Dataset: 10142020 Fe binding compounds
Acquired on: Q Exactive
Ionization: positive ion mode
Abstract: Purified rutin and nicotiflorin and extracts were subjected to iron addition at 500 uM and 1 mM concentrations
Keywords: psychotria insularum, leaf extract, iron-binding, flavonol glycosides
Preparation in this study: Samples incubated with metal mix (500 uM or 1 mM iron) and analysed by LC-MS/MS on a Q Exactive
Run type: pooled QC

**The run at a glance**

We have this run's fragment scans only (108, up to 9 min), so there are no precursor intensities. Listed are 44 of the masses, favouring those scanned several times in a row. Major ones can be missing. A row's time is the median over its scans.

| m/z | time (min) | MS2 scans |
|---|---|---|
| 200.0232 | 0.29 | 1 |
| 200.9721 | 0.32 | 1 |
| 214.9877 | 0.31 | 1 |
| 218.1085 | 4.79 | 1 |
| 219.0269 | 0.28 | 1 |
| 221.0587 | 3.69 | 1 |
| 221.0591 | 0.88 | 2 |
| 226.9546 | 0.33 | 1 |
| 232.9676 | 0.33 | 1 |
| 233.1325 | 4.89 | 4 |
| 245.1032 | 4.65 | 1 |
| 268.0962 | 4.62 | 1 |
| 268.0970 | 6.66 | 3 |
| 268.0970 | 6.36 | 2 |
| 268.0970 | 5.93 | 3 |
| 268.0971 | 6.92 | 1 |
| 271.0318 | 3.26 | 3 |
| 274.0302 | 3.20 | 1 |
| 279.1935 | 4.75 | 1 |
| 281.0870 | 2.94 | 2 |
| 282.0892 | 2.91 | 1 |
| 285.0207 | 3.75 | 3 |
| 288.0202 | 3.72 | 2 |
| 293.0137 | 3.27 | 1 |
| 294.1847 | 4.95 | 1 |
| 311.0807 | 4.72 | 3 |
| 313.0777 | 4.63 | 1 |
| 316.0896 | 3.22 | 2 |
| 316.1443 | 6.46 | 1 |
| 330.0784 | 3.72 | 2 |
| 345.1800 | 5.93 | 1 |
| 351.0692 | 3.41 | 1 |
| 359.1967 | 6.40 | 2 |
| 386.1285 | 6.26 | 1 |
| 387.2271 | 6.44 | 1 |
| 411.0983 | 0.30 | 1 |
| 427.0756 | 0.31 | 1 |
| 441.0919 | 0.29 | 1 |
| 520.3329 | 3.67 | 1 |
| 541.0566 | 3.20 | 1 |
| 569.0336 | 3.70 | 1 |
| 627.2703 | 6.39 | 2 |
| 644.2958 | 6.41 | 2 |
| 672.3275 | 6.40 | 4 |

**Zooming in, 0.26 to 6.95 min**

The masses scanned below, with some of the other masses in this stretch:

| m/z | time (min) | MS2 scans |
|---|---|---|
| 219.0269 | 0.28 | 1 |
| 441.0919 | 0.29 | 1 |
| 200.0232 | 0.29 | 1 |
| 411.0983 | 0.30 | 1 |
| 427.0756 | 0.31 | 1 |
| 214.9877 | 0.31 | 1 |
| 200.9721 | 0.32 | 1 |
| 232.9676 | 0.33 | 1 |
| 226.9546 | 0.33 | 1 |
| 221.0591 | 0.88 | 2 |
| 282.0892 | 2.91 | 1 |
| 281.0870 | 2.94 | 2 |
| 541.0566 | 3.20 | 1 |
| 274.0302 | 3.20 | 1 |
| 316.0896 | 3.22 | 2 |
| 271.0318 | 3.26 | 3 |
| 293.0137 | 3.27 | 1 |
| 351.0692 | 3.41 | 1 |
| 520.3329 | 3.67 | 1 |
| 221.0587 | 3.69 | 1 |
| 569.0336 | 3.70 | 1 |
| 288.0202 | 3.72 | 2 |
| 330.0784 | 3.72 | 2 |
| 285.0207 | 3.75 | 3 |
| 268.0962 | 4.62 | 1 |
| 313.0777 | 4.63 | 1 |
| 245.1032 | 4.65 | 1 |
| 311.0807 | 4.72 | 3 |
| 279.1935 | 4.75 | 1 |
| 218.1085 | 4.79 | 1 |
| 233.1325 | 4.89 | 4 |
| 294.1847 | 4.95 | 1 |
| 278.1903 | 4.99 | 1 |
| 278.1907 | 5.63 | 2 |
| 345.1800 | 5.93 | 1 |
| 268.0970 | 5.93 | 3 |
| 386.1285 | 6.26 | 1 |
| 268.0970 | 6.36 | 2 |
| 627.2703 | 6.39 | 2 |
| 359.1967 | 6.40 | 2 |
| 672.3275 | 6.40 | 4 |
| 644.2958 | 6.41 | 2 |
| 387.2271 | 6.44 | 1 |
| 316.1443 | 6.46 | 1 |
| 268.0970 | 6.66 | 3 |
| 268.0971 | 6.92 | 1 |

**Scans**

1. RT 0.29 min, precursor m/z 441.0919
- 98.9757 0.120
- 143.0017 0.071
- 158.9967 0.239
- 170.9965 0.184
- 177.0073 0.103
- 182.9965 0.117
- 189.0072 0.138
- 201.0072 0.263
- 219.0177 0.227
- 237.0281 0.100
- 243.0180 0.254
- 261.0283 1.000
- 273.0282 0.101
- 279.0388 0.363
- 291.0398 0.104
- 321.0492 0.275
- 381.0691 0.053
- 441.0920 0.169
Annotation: Reads as metal adduct ion. (p = 0.61)

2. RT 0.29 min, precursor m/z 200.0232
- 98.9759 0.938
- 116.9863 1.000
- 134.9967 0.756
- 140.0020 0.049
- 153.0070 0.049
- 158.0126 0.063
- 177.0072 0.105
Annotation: Reads as inorganic or metal-containing ion. (p = 0.80)

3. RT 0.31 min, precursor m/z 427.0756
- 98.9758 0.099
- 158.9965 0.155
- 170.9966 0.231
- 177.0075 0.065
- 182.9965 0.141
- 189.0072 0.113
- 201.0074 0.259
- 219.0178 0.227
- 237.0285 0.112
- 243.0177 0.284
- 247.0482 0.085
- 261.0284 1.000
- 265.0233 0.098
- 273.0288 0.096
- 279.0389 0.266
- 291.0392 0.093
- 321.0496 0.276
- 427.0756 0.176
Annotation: Reads as metal adduct ion. (p = 0.58)

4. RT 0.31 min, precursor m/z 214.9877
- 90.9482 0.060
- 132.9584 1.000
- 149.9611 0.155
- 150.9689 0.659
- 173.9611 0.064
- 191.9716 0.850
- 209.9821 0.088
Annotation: Reads as inorganic or metal-containing ion. (p = 0.80)

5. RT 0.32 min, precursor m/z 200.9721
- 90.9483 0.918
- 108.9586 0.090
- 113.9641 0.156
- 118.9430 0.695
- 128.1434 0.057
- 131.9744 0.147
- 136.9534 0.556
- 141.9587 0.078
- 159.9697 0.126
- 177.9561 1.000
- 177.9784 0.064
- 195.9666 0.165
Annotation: Reads as inorganic or metal-containing ion. (p = 0.80)

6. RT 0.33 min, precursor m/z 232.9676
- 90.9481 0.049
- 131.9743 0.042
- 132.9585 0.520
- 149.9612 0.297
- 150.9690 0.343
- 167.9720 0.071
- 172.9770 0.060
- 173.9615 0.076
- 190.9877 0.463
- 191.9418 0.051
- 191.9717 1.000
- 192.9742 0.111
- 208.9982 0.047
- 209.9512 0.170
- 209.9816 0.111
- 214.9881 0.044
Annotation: Reads as inorganic or metal-containing ion. (p = 0.80)

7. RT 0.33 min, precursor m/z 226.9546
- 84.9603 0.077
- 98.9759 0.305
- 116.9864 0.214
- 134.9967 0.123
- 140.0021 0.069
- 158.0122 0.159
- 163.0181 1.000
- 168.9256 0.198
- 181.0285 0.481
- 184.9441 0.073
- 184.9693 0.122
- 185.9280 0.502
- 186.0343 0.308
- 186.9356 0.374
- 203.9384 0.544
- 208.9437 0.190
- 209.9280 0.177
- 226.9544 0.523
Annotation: Reads as inorganic or metal-containing ion. (p = 0.80)

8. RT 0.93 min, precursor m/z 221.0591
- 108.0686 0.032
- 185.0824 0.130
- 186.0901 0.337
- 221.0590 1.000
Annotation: Likely formula C10H9ClN4 ([M+H]+, ion C10H10ClN4+). (p = 0.98).
Assigned peaks:
m/z 185.0824 C10H9N4+ (loss of HCl)
m/z 186.0901 C10H10N4+•
m/z 221.0590 C10H10ClN4+ (precursor)
Ranked candidates for C10H9ClN4 [M+H]+:
4-N-(6-chloropyridazin-3-yl)benzene-1,4-diamine, Nc1ccc(Nc2ccc(Cl)nn2)cc1 0.20
4-N-(5-chloropyrimidin-2-yl)benzene-1,4-diamine, Nc1ccc(Nc2ncc(Cl)cn2)cc1 0.04
Nc1ccc(Nc2nccc(Cl)n2)cc1 (in silico) 0.03
not listed 0.73

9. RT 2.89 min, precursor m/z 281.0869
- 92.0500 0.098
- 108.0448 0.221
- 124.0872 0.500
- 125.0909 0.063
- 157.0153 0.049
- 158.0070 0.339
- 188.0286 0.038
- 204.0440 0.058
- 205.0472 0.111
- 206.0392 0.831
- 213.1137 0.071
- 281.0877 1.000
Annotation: Low-mass fragments fit 124.0872 C6H10N3+, 108.0448 C6H6NO+, 92.0500 C6H6N+. Formula: undetermined. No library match.

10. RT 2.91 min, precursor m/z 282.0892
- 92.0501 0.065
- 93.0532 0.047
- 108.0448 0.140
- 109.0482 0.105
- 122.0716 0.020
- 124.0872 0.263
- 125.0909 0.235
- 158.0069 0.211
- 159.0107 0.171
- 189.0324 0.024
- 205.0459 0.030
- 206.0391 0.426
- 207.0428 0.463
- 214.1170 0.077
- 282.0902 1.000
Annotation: Low-mass fragments fit 124.0872 C6H10N3+, 108.0448 C6H6NO+, 92.0501 C6H6N+. Formula: undetermined. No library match.

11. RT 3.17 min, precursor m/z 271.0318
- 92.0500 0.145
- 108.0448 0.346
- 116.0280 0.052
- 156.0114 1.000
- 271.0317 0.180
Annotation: C9H10N4O2S2, seen as [M+H]+. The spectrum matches sulfamethizole, Cc1nnc(NS(=O)(=O)c2ccc(N)cc2)s1 (MSI level 2). Compound class: Benzene and substituted derivatives.
Assigned peaks:
m/z 92.0500 C6H6N+ (*c1ccc(N)cc1)
m/z 108.0448 C6H6NO+
m/z 116.0280 C3H6N3S+
m/z 156.0114 C6H6NO2S+ (*S(=O)(=O)c1ccc(N)cc1)
m/z 271.0317 C9H11N4O2S2+ (precursor)

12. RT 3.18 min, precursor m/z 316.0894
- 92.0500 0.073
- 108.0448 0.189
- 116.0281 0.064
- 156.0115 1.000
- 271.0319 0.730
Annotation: Mass differences fit C2H7N to 271.0319. Low-mass fragments fit 108.0448 C6H6NO+, 92.0500 C6H6N+. Formula: undetermined. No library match.

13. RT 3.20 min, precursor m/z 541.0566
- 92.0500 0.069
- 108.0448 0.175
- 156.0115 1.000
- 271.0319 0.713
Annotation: Elutes with scan 11, and the two masses fit one molecule, C9H10N4O2S2, as [M+H]+ there and [2M+H]+ here. From this scan alone: Possibly a dimer of the ion at 271.0319. Low-mass fragments fit 108.0448 C6H6NO+, 92.0500 C6H6N+. Formula: undetermined. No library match.

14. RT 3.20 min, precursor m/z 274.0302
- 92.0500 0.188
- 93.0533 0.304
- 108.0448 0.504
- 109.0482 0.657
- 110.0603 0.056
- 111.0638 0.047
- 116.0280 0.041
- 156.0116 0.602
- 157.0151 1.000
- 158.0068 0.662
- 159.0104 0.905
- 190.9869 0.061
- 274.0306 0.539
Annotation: Low-mass fragments fit 108.0448 C6H6NO+, 92.0500 C6H6N+. Formula: undetermined. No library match.

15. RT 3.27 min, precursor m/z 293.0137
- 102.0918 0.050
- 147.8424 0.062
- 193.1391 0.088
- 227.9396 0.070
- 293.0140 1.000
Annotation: Appears at about the same time as scan 11, and the two masses fit one molecule, C9H10N4O2S2, as [M+H]+ there and [M+Na]+ here. The ion is then C9H10N4NaO2S2+.

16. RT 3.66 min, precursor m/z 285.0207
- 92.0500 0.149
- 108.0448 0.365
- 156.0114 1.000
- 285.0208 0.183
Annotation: C10H9ClN4O2S, seen as [M+H]+. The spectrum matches Sulfachloropyridazine, Nc1ccc(S(=O)(=O)Nc2ccc(Cl)nn2)cc1 (MSI level 2). Compound class: Benzenoids > Benzene and substituted derivatives.
Assigned peaks:
m/z 92.0500 C6H6N+ (*c1ccc(N)cc1)
m/z 108.0448 C6H6NO+
m/z 156.0114 C6H6NO2S+ (*S(=O)(=O)c1ccc(N)cc1)
m/z 285.0208 C10H10ClN4O2S+ (precursor)

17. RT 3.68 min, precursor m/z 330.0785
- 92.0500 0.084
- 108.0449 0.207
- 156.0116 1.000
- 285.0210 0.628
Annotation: Mass differences fit C2H7N to 285.0210. Low-mass fragments fit 108.0449 C6H6NO+, 92.0500 C6H6N+. Formula candidates: C9H20N3O6S2+ 0.22. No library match.

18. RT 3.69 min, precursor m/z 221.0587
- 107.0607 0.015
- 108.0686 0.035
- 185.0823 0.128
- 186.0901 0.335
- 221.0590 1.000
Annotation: Likely formula C10H9ClN4 ([M+H]+, ion C10H10ClN4+). (p = 0.98).
Assigned peaks:
m/z 107.0607 C6H7N2+
m/z 108.0686 C6H8N2+•
m/z 185.0823 C10H9N4+ (loss of HCl)
m/z 186.0901 C10H10N4+•
m/z 221.0590 C10H10ClN4+ (precursor)
Ranked candidates for C10H9ClN4 [M+H]+:
4-N-(6-chloropyridazin-3-yl)benzene-1,4-diamine, Nc1ccc(Nc2ccc(Cl)nn2)cc1 0.15
4-N-(5-chloropyrimidin-2-yl)benzene-1,4-diamine, Nc1ccc(Nc2ncc(Cl)cn2)cc1 0.04
Nc1ccc(Nc2nccc(Cl)n2)cc1 (in silico) 0.03
not listed 0.78

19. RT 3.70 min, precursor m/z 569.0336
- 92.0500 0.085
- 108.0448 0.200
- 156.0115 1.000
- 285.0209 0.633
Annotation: Elutes with scan 16, and together they fit one molecule, C10H9ClN4O2S, as [M+H]+ there and [2M+H]+ here. That would make the ion C20H19Cl2N8O4S2+.
Assigned peaks:
m/z 92.0500 C6H6N+
m/z 108.0448 C6H6NO+

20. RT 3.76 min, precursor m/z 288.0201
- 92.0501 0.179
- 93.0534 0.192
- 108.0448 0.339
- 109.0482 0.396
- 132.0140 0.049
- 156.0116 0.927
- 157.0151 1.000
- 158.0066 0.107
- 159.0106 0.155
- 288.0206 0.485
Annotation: Composition C10H11ClN3O3S+; not identified further. (p = 0.94).
Assigned peaks:
m/z 92.0501 C6H6N+
m/z 108.0448 C6H6NO+
m/z 156.0116 C6H6NO2S+
m/z 159.0106 C6H7O3S+
m/z 288.0206 C10H11ClN3O3S+ (precursor)

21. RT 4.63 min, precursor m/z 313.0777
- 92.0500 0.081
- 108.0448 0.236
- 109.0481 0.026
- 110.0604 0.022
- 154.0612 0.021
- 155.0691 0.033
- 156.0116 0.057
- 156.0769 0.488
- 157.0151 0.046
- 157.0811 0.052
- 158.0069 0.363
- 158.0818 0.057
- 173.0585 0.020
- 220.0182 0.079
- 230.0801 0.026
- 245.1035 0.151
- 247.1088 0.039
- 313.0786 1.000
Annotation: Tentatively Sulfadimethoxine, COc1cc(NS(=O)(=O)c2ccc(N)cc2)nc(OC)n1 (C12H14N4O4S, [M+H]+). The selected precursor is its M+2 isotope peak. (p = 0.51)

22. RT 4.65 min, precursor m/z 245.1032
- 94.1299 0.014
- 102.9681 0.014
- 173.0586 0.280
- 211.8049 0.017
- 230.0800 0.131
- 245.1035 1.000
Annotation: Formula candidates: C12H13N4O2+ 0.32. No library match.

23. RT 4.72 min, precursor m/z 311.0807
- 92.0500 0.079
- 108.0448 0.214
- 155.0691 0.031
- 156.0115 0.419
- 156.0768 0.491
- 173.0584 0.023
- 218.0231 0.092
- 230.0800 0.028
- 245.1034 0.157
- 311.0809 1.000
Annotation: Sulfadimethoxine, C12H14N4O4S, [M+H]+, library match (level 2). SMILES COc1cc(NS(=O)(=O)c2ccc(N)cc2)nc(OC)n1. Compound class: Benzene and substituted derivatives.
Assigned peaks:
m/z 92.0500 C6H6N+ (*c1ccc(N)cc1)
m/z 108.0448 C6H6NO+
m/z 156.0115 C6H6NO2S+ (*S(=O)(=O)c1ccc(N)cc1)
m/z 156.0768 C6H10N3O2+ (*Nc1cc(OC)nc(OC)n1)
m/z 218.0231 C6H8N3O4S+ (*S(=O)(=O)Nc1cc(OC)nc(OC)n1)
m/z 245.1034 C12H13N4O2+ (loss of H2O2S)
m/z 311.0809 C12H15N4O4S+ (precursor)

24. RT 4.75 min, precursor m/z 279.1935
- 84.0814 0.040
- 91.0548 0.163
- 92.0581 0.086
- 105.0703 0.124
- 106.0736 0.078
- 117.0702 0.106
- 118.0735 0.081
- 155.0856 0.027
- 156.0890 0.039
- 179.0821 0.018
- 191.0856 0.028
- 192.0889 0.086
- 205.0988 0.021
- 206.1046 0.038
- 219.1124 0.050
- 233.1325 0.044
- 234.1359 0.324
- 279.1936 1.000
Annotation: Mass differences fit C2H7N to 234.1359. Low-mass fragments fit 84.0814 C5H10N+. Formula: undetermined. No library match.

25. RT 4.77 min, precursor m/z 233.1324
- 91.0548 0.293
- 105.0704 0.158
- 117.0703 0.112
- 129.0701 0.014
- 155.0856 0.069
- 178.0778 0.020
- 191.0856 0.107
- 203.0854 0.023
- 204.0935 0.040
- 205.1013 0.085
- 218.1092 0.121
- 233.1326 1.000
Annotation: Composition C18H17+; not identified further. (p = 1.00).
Assigned peaks:
m/z 91.0548 C7H7+
m/z 105.0704 C8H9+
m/z 117.0703 C9H9+
m/z 129.0701 C10H9+
m/z 155.0856 C12H11+ (loss of C6H6)
m/z 191.0856 C15H11+ (loss of C3H6)
m/z 203.0854 C16H11+ (loss of C2H6)
m/z 204.0935 C16H12+•
m/z 205.1013 C16H13+ (loss of C2H4)
m/z 218.1092 C17H14+•
m/z 233.1326 C18H17+ (precursor)

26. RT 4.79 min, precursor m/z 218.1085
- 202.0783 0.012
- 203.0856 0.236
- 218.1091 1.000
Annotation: Likely formula C12H12FN3 ([M+H]+, ion C12H13FN3+). (p = 0.82).
Assigned peaks:
m/z 202.0783 C11H9FN3+ (loss of CH4)
m/z 203.0856 C11H10FN3+•
m/z 218.1091 C12H13FN3+ (precursor)

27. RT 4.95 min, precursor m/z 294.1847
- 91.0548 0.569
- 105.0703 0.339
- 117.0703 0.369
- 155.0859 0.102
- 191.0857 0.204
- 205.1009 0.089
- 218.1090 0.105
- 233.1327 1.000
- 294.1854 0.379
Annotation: Composition C20H24NO+; not identified further. (p = 1.00). Likely class: Dibenzocycloheptenes.
Assigned peaks:
m/z 91.0548 C7H7+
m/z 105.0703 C8H9+
m/z 117.0703 C9H9+
m/z 155.0859 C12H11+
m/z 191.0857 C15H11+
m/z 205.1009 C16H13+ (loss of C4H11NO)
m/z 218.1090 C17H14+•
m/z 233.1327 C18H17+ (loss of C2H7NO)
m/z 294.1854 C20H24NO+ (precursor)

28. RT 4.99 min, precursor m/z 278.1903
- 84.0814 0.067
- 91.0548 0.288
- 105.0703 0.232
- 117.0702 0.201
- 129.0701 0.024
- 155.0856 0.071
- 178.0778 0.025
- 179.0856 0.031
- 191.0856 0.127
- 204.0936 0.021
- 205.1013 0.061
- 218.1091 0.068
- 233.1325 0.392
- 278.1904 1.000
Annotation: [M+H]+ of Amitriptyline (C20H23N); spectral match. CN(C)CCC=C1c2ccccc2CCc2ccccc21. Compound class: Dibenzocycloheptenes.
Assigned peaks:
m/z 84.0814 C5H10N+
m/z 91.0548 C7H7+ benzyl/tropylium
m/z 105.0703 C8H9+
m/z 117.0702 C9H9+
m/z 129.0701 C10H9+
m/z 155.0856 C12H11+
m/z 179.0856 C14H11+ (loss of C6H13N)
m/z 191.0856 C15H11+ (loss of C5H13N)
m/z 205.1013 C16H13+ (*C=C1c2ccccc2CCc2ccccc21)
m/z 218.1091 C17H14+•
m/z 233.1325 C18H17+ (loss of C2H7N)
m/z 278.1904 C20H24N+ (precursor)

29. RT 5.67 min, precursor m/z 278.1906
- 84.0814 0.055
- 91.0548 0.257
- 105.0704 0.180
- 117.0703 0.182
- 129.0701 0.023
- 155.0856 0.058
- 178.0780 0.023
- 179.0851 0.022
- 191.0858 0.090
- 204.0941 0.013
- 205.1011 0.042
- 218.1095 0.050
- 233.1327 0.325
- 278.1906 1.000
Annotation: C20H23N, seen as [M+H]+. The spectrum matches Amitriptyline, CN(C)CCC=C1c2ccccc2CCc2ccccc21 (MSI level 2). Compound class: Dibenzocycloheptenes.
Assigned peaks:
m/z 84.0814 C5H10N+
m/z 91.0548 C7H7+ benzyl/tropylium
m/z 105.0704 C8H9+
m/z 117.0703 C9H9+
m/z 129.0701 C10H9+
m/z 155.0856 C12H11+
m/z 179.0851 C14H11+ (loss of C6H13N)
m/z 191.0858 C15H11+ (loss of C5H13N)
m/z 205.1011 C16H13+ (*C=C1c2ccccc2CCc2ccccc21)
m/z 218.1095 C17H14+•
m/z 233.1327 C18H17+ (loss of C2H7N)
m/z 278.1906 C20H24N+ (precursor)

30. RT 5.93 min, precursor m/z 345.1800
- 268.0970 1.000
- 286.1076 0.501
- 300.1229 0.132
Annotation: Tentative composition C19H25N2O4+. (p = 0.77).
Assigned peaks:
m/z 268.0970 C16H14NO3+
m/z 286.1076 C16H16NO4+ (loss of C3H9N)
m/z 300.1229 C17H18NO4+ (loss of C2H7N)
Ranked candidates for C19H21NO4 [M+NH4]+:
CCCOC(=O)c1cccc(N2C(=O)C3C4CCC(C4)C3C2=O)c1 0.12
CC(C)OC(=O)c1cccc(N2C(=O)C3C4CCC(C4)C3C2=O)c1 0.08
CC(C)OC(=O)c1cc2cc3c4c(c2oc1=O)CCCN4CCC3 0.04
not listed 0.76

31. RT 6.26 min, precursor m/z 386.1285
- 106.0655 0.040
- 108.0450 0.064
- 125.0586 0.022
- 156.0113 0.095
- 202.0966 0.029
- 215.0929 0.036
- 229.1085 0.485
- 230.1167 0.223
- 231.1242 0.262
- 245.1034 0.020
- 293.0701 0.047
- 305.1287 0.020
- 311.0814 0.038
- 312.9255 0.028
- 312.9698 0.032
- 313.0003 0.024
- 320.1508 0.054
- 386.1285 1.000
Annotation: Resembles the [M+H]+ spectrum of Sulfapyrazole (Cc1cc(NS(=O)(=O)c2ccc(N)cc2)n(-c2ccccc2)n1, m/z 329.1067); the precursor differs by +C2H3NO. Likely C18H19N5O3S, observed as [M+H]+. The formula is firmer than the structure.
Assigned peaks:
m/z 106.0655 C7H8N+
m/z 108.0450 C6H6NO+
m/z 156.0113 C6H6NO2S+
m/z 215.0929 C11H11N4O+
m/z 229.1085 C12H13N4O+
m/z 230.1167 C12H14N4O+•
m/z 231.1242 C12H15N4O+
m/z 293.0701 C12H13N4O3S+ (loss of C6H7N)
m/z 386.1285 C18H20N5O3S+ (precursor)

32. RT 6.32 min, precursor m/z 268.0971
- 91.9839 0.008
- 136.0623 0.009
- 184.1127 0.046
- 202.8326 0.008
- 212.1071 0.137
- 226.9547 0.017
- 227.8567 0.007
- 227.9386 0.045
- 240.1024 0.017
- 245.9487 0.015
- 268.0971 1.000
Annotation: Tentative composition C16H14NO3+. (p = 0.85). Likely class: Coumarins and derivatives.
Assigned peaks:
m/z 184.1127 C13H14N+ (loss of C3O3)
m/z 212.1071 C14H14NO+ (loss of C2O2)
m/z 240.1024 C15H14NO2+ (loss of CO)
m/z 268.0971 C16H14NO3+ (precursor)

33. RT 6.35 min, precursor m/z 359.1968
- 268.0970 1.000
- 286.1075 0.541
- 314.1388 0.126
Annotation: Tentative composition C20H27N2O4+. Much of the strong signal is not assigned to this ion.

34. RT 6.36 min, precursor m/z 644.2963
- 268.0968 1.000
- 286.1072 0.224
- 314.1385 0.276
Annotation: Tentative composition C36H42N3O8+. Another ion of the same compound would help confirm this. (p = 0.84).
Assigned peaks:
m/z 268.0968 C16H14NO3+
m/z 286.1072 C16H16NO4+
m/z 314.1385 C18H20NO4+

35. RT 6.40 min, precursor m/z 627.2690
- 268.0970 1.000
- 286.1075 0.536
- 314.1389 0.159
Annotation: Composition C36H39N2O8+; not identified further. (p = 0.99). Likely class: Coumarins and derivatives.
Assigned peaks:
m/z 268.0970 C16H14NO3+
m/z 286.1075 C16H16NO4+
m/z 314.1389 C18H20NO4+

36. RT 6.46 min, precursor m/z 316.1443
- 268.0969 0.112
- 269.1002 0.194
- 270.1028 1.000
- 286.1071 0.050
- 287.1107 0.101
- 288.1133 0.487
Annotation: Mass differences fit C2H4 to 288.1133, C2H6O to 270.1028. Formula candidates: C20H18N3O+ 0.51. The first would be C20H17N3O as [M+H]+. If C20H18N3O+: assigned ions: 288.1133 C18H14N3O+, 270.1028 C18H12N3+. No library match.

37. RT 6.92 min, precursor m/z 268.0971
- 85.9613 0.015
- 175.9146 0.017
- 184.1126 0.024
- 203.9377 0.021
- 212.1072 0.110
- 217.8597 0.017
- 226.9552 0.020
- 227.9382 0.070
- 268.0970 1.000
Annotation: Tentative composition C16H14NO3+.

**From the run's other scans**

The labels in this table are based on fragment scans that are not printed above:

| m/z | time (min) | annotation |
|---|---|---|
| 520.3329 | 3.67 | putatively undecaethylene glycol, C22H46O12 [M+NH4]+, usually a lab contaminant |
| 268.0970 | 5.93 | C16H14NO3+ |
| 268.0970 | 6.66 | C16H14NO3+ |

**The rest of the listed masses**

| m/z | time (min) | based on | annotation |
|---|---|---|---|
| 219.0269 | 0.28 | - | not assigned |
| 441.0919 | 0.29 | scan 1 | probably a metal adduct ion |
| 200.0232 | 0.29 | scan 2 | probably an inorganic or metal-containing ion |
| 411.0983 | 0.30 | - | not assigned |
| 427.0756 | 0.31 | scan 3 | probably a metal adduct ion |
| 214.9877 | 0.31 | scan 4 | probably an inorganic or metal-containing ion |
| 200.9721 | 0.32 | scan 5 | probably an inorganic or metal-containing ion |
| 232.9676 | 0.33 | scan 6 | probably an inorganic or metal-containing ion |
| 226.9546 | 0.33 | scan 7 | probably an inorganic or metal-containing ion |
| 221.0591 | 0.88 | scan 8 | probably C10H9ClN4 [M+H]+ |
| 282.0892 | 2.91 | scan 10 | not assigned |
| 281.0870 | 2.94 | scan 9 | not assigned |
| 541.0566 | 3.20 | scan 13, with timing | probably [2M+H]+ of the molecule that gives 271.0318 (putatively sulfamethizole), often an added standard |
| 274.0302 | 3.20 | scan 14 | not assigned |
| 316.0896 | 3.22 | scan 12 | not assigned |
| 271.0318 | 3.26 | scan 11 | putatively sulfamethizole, C9H10N4O2S2 [M+H]+, often an added standard |
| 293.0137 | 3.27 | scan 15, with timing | probably [M+Na]+ of the molecule that gives 271.0318 (putatively sulfamethizole), often an added standard |
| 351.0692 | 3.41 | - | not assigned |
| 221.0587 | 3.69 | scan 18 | probably C10H9ClN4 [M+H]+ |
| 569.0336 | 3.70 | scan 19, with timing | probably [2M+H]+ of the molecule that gives 285.0207 (putatively Sulfachloropyridazine), often an added standard |
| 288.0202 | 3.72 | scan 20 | C10H11ClN3O3S+ |
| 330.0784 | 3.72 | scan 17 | not assigned |
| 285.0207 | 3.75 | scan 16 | putatively Sulfachloropyridazine, C10H9ClN4O2S [M+H]+, often an added standard |
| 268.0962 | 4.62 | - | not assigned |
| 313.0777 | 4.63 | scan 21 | perhaps an isotope peak of C12H15N4O4S+ |
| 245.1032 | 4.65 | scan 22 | not assigned |
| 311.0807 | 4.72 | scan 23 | putatively Sulfadimethoxine, C12H14N4O4S [M+H]+, often an added standard |
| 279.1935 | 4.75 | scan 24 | not assigned |
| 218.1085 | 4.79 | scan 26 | probably C12H12FN3 [M+H]+ |
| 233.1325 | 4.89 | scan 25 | C18H17+ |
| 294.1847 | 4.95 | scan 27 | C20H24NO+ |
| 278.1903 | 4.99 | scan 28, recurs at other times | putatively Amitriptyline, C20H23N [M+H]+ (perhaps background, or a peak's tail) |
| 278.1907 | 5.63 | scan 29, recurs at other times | putatively Amitriptyline, C20H23N [M+H]+ (perhaps background, or a peak's tail) |
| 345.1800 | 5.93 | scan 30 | tentatively C19H25N2O4+ |
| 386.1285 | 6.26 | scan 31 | probably C18H19N5O3S [M+H]+ |
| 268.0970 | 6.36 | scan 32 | tentatively C16H14NO3+ |
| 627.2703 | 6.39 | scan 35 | C36H39N2O8+ |
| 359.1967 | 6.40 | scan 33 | tentatively C20H27N2O4+ (the spectrum may be mixed) |
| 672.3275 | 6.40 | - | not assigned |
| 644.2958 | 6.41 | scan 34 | tentatively C36H42N3O8+ |
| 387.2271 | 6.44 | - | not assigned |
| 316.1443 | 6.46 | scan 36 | not assigned |
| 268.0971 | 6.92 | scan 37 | tentatively C16H14NO3+ |

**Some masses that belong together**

- At 3.26 min, 3 masses probably come from one molecule, putatively sulfamethizole (C9H10N4O2S2), often an added standard: 271.0318 [M+H]+, 293.0137 [M+Na]+ and 541.0566 [2M+H]+.
- At 3.75 min, 2 masses probably come from one molecule, putatively Sulfachloropyridazine (C10H9ClN4O2S), often an added standard: 285.0207 [M+H]+ and 569.0336 [2M+H]+.